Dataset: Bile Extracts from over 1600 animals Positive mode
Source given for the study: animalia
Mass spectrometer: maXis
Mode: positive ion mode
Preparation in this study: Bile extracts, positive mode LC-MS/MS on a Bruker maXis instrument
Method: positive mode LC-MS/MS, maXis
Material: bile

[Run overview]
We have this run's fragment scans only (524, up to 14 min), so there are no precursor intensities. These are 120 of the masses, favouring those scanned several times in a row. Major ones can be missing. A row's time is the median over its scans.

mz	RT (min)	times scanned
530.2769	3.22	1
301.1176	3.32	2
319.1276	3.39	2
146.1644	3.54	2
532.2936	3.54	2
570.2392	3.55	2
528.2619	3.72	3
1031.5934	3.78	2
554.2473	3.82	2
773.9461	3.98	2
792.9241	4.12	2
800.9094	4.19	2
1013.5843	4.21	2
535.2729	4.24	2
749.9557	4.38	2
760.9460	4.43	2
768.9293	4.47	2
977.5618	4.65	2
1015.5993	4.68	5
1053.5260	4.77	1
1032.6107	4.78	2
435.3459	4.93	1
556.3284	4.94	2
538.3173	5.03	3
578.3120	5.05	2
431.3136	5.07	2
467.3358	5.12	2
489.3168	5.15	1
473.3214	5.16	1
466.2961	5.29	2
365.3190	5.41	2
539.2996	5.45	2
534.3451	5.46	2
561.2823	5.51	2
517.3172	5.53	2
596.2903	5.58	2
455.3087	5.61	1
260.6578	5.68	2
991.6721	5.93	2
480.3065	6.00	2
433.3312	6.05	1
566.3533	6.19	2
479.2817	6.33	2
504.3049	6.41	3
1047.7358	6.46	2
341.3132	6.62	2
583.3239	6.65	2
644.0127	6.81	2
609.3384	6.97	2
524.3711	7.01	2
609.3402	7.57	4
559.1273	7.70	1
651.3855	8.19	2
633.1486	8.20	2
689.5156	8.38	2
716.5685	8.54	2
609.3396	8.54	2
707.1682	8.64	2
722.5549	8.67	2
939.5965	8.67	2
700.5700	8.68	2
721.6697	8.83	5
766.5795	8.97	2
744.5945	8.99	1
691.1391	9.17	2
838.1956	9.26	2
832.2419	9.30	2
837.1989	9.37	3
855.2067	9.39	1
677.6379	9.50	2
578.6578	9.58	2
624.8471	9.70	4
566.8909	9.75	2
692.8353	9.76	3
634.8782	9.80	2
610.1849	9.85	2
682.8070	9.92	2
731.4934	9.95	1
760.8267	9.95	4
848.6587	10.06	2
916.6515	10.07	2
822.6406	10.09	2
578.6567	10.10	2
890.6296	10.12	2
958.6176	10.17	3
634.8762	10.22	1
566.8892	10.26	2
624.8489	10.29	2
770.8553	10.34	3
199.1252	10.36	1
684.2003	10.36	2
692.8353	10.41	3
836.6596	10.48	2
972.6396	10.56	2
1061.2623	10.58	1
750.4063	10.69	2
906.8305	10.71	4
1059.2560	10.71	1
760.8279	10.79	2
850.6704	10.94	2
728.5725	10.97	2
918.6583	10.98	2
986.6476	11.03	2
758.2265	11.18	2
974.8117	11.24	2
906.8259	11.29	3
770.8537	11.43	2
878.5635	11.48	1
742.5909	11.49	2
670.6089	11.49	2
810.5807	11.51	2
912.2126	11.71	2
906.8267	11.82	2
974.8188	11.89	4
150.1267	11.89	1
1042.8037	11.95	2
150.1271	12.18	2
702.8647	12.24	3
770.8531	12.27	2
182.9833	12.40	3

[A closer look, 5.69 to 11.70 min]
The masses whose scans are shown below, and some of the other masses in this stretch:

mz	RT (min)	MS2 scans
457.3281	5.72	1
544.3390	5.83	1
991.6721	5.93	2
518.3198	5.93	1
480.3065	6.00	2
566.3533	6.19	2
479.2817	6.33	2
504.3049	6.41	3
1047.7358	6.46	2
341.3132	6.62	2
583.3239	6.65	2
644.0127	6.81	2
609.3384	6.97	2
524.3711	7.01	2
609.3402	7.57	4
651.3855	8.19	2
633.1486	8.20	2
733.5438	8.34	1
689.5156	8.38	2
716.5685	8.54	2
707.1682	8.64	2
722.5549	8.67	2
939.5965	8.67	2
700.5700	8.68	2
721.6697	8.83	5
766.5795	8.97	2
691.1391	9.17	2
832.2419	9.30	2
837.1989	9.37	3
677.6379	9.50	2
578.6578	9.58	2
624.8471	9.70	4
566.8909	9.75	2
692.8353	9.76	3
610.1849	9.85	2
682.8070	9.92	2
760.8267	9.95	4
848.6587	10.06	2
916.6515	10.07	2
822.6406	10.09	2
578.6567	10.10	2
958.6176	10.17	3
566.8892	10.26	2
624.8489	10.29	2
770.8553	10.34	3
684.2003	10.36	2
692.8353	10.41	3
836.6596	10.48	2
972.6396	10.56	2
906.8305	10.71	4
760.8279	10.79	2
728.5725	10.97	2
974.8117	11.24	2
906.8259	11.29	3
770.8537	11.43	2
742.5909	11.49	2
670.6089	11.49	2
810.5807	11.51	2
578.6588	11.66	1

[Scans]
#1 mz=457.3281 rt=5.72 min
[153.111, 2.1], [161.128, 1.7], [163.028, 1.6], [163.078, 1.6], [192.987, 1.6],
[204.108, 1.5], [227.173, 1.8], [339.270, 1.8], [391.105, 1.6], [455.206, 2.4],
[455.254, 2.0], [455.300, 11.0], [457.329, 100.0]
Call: Best ion formula, uncertain: C29H45O4+. This scan alone may not settle the call.

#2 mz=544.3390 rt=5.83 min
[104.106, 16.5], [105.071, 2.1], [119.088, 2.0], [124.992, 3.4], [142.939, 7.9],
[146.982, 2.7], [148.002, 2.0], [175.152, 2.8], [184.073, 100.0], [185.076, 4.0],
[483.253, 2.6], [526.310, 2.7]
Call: A weak lead: LPC 20:4, C28H50NO7P, [M+H]+. (p = 0.50).
Fragment ions:
- 104.106 = C5H14NO+

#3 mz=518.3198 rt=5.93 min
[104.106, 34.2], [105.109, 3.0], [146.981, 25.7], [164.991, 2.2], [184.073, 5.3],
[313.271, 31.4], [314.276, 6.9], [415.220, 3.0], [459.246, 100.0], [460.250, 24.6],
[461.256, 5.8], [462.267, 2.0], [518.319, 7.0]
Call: Lipid LPC 16:0 (C24H50NO7P, [M+Na]+); chains and positions are not fixed. (p = 0.96).
Fragment ions:
- 518.319 = C24H50NNaO7P+ precursor
- 459.246 = C21H41NaO7P+ loss of C3H9N
- 313.271 = C19H37O3+
- 146.981 = C2H5NaO4P+
- 104.106 = C5H14NO+

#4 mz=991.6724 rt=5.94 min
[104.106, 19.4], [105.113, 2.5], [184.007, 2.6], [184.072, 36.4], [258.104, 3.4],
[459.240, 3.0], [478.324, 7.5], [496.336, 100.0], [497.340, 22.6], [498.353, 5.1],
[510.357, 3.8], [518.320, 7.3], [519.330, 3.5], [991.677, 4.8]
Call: Elutes with scan 3, and together they fit one molecule, C24H50NO7P, as [M+Na]+ there and [2M+H]+ here. So this ion is probably C48H101N2O14P2+.
Fragment ions:
- 991.677 = C48H101N2O14P2+ precursor
- 184.072 = C5H15NO4P+
- 104.106 = C5H14NO+

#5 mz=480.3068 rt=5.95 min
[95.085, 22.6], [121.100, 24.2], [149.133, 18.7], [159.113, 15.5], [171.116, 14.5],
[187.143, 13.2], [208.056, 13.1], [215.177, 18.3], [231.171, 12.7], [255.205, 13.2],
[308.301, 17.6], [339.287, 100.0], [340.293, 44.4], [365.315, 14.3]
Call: lysophosphatidylethanolamine; LPE 18:1; C23H46NO7P; [M+H]+.
Fragment ions:
- 365.315 = C20H46O3P+
- 339.287 = C21H39O3+
- 231.171 = C16H23O+
- 215.177 = C16H23+
- 171.116 = C13H15+
- 149.133 = C11H17+
- 121.100 = C9H13+
- 95.085 = C7H11+

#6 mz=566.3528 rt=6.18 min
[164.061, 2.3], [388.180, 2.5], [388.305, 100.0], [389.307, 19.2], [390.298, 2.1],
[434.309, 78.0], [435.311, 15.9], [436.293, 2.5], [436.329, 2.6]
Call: Neutral losses: C5H8O4 to 434.309. Ranked ion formulas (unconfirmed): C27H52NO11+, score 0.30.

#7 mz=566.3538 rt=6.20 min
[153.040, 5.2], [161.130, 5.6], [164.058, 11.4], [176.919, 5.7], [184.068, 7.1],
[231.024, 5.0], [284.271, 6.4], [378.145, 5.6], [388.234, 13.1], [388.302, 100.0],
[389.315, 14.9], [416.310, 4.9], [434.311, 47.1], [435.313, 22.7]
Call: Best ion formula, uncertain: C29H53NNaO6S+. Another ion of the same compound would help confirm this. (p = 0.54).
Fragment ions:
- 434.311 = C26H44NO2S+
- 153.040 = C4H9O6+

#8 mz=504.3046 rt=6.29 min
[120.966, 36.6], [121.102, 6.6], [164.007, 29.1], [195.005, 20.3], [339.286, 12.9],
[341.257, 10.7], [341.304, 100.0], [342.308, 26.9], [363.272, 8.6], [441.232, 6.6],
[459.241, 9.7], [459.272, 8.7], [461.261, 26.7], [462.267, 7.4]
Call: Likely the lipid LPE 18:0 (C23H48NO7P, [M+Na]+). (p = 0.71).
Fragment ions:
- 461.261 = C21H43NaO7P+ loss of C2H5N
- 459.241 = C21H41NaO7P+ loss of C2H7N
- 341.304 = C21H41O3+
- 164.007 = C2H8NNaO4P+
- 121.102 = C9H13+
- 120.966 = C2H2O4P+

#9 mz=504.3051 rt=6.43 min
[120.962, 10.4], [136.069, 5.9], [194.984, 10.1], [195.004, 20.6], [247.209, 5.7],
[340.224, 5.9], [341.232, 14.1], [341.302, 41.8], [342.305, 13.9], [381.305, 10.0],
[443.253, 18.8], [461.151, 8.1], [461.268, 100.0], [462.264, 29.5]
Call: Tentative: LPE 18:0 (C23H48NO7P, [M+Na]+). Belongs to lysophosphatidylethanolamine.
Fragment ions:
- 443.253 = C21H41NaO6P+ loss of C2H7NO
- 341.302 = C21H41O3+

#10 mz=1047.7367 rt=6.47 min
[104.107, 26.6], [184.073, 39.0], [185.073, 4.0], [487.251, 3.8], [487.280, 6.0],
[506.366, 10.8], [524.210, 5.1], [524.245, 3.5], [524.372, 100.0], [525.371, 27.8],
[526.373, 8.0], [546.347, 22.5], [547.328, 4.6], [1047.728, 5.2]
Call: Ion formula C52H109N2O14P2+; adduct and structure open. Much of the strong signal is not assigned to this ion.

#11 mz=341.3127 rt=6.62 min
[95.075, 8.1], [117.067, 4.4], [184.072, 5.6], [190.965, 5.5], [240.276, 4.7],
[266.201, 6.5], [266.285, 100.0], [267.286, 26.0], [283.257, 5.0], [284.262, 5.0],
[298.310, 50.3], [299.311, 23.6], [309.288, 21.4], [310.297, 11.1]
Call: Neutral losses: CH4O to 309.288. Ranked ion formulas (unconfirmed): C20H41N2O2+, score 0.11.

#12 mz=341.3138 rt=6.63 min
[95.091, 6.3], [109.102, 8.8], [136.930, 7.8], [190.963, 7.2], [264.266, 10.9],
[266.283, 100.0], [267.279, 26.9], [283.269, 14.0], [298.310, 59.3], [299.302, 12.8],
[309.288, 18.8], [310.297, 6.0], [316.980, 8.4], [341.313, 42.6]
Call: Neutral losses: CH4O to 309.288, C2H2O to 299.302, HNCO to 298.310, C2H5NO2 to 266.283. By mass alone: 109.102 C8H13+. Ranked ion formulas (unconfirmed): C20H41N2O2+, score 0.40.

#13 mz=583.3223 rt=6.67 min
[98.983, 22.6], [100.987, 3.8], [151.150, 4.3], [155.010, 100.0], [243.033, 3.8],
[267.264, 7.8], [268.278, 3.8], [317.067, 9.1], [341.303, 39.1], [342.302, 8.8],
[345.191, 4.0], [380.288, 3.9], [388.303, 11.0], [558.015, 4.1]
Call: Likely the lipid LPI 18:0 (C27H53O12P, [M+H-H2O]+). (p = 0.75).
Fragment ions:
- 341.303 = C21H41O3+
- 155.010 = C3H8O5P+
- 98.983 = H4O4P+

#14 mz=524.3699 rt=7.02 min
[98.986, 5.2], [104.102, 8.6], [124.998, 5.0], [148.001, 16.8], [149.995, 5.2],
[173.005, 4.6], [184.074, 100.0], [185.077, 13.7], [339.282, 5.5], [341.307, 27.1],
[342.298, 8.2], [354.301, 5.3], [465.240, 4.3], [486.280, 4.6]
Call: Ion formula C26H55NO7P+; adduct and structure open. (p = 1.00). Class: Glycerophospholipids.
Fragment ions:
- 354.301 = C21H40NO3+
- 342.298 = C20H40NO3+
- 149.995 = C3H5NO4P+
- 124.998 = C2H6O4P+

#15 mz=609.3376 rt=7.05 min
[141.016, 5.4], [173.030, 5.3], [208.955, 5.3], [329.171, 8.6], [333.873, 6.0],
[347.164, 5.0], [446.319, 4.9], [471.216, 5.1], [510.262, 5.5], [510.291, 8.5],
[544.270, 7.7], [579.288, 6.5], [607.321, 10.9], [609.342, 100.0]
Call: C34H50NaO8+; most likely C34H50O8 as [M+Na]+. No structure assigned. This scan alone may not settle the call. (p = 0.75).
Fragment ions:
- 609.342 = C34H50NaO8+ precursor
- 579.288 = C32H44NaO8+ loss of C2H6

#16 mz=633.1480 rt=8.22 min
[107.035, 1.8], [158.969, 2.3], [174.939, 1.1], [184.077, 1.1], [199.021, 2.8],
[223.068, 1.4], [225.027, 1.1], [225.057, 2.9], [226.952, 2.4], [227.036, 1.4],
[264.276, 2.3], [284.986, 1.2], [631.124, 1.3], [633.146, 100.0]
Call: Likely siloxane background ion. This scan alone may not settle the call. (p = 0.93)

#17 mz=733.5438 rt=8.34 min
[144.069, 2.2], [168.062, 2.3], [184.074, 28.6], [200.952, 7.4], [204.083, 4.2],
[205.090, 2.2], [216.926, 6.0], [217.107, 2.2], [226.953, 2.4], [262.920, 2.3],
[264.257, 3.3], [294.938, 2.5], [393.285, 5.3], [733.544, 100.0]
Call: Best ion formula, uncertain: C39H78N2O8P+.
Fragment ions:
- 733.544 = C39H78N2O8P+ precursor
- 204.083 = C8H14NO5+

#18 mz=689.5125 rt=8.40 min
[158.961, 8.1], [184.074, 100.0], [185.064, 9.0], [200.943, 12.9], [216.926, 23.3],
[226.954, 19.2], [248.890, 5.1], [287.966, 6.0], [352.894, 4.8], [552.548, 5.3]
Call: Best ion formula, uncertain: C37H74N2O7P+. This scan alone may not settle the call. (p = 0.66)

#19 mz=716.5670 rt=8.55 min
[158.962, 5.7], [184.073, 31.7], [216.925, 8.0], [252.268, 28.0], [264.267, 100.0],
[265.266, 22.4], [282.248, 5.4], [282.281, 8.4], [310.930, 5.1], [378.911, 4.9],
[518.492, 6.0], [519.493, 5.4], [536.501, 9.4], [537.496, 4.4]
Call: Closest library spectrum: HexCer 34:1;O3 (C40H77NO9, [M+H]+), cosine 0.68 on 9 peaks; too weak to name it. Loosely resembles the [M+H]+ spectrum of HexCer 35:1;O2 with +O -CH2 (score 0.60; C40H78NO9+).

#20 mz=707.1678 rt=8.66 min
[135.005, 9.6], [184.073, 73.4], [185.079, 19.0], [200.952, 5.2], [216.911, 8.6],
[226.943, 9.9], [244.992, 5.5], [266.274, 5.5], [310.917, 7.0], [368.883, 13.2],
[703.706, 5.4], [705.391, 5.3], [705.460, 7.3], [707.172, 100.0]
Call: Likely siloxane background ion. This scan alone may not settle the call. (p = 0.92)

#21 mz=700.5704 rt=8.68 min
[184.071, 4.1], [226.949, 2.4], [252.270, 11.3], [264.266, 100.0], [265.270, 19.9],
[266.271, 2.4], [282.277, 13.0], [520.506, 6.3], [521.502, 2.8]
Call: The fragments point to hexosylceramide: HexCer 18:1;O2/16:0, C40H77NO8, [M+H]+. Double-bond positions are not determined.
Fragment ions:
- 520.506 = C34H66NO2+
- 282.277 = C18H36NO+
- 264.266 = C18H34N+
- 252.270 = C17H34N+

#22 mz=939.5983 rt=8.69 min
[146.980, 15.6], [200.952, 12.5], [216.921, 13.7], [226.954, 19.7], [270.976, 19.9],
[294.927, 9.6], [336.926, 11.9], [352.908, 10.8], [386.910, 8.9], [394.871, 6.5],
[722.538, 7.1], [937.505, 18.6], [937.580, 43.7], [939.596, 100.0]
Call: Best ion formula, uncertain: C51H88O13P+. This scan alone may not settle the call.

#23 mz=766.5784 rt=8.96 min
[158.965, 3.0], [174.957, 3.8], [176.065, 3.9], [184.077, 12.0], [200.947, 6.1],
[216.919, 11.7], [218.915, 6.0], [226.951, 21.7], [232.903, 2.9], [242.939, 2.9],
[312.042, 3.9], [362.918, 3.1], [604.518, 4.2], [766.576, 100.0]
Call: Best ion formula, uncertain: C44H81NO7P+. This scan alone may not settle the call.

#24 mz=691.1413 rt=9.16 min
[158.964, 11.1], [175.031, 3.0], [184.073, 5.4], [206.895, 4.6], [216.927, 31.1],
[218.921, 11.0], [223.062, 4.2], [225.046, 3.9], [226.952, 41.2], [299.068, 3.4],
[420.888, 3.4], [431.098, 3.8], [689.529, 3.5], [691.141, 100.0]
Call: Likely inorganic or metal-containing ion. This scan alone may not settle the call. (p = 0.74)

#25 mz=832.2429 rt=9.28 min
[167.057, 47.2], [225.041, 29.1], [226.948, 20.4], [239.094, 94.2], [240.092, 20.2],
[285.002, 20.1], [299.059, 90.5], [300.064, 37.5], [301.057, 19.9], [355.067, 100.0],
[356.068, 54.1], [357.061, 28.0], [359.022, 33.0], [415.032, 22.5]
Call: Likely siloxane background ion. (p = 0.95)

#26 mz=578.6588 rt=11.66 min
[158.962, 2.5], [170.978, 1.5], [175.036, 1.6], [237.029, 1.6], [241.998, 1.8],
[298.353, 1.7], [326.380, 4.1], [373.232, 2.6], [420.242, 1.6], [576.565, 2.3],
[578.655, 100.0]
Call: Best ion formula, uncertain: C40H84N+.

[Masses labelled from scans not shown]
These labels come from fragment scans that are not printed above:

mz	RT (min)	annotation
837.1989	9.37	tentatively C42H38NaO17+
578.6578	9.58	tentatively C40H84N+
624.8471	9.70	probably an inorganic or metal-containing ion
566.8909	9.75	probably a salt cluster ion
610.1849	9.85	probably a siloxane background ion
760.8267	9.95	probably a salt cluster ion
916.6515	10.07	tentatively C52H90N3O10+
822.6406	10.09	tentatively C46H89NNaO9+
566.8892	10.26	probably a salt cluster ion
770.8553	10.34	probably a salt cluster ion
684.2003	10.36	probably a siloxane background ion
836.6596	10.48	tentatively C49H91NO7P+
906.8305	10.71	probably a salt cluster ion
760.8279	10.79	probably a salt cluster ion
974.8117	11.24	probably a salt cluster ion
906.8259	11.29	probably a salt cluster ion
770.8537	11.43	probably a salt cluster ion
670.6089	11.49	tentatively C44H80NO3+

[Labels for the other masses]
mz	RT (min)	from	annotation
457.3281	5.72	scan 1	tentatively C29H45O4+
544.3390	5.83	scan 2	tentatively LPC 20:4, C28H50NO7P [M+H]+
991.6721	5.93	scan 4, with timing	probably [2M+H]+ of the molecule that gives 518.3198 (LPC 16:0)
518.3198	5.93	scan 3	LPC 16:0, C24H50NO7P [M+Na]+
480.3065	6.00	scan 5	LPE 18:1, C23H46NO7P [M+H]+
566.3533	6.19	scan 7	tentatively C29H53NNaO6S+
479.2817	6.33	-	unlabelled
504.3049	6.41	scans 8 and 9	likely LPE 18:0, C23H48NO7P [M+Na]+
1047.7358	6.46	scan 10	probably C52H109N2O14P2+ (the spectrum may be mixed)
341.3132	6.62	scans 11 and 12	unlabelled
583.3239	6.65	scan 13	likely LPI 18:0, C27H53O12P [M+H-H2O]+
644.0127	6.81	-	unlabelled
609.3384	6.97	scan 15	probably C34H50O8 [M+Na]+
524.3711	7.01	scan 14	C26H55NO7P+
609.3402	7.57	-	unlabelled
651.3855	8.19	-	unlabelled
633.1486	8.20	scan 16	probably a siloxane background ion
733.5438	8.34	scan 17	tentatively C39H78N2O8P+
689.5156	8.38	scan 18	tentatively C37H74N2O7P+
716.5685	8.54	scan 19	unlabelled
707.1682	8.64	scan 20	probably a siloxane background ion
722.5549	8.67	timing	probably [M+Na]+ of the molecule that gives 700.5700 (HexCer 18:1;O2/16:0)
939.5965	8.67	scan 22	tentatively C51H88O13P+
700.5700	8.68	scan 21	HexCer 18:1;O2/16:0, C40H77NO8 [M+H]+
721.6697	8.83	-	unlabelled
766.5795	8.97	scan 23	tentatively C44H81NO7P+
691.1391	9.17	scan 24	probably an inorganic or metal-containing ion
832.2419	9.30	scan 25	probably a siloxane background ion
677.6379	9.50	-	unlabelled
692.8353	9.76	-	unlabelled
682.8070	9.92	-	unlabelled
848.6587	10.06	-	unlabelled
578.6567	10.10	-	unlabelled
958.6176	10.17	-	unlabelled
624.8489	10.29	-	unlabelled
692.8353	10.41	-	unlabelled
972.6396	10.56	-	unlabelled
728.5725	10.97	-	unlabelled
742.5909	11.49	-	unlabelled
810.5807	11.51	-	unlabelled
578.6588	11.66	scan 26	tentatively C40H84N+

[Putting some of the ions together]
- At 5.93 min, 2 masses probably come from one molecule, LPC 16:0 (C24H50NO7P): 518.3198 [M+Na]+ and 991.6721 [2M+H]+.
- At 8.68 min, 2 masses probably come from one molecule, HexCer 18:1;O2/16:0 (C40H77NO8): 700.5700 [M+H]+ and 722.5549 [M+Na]+.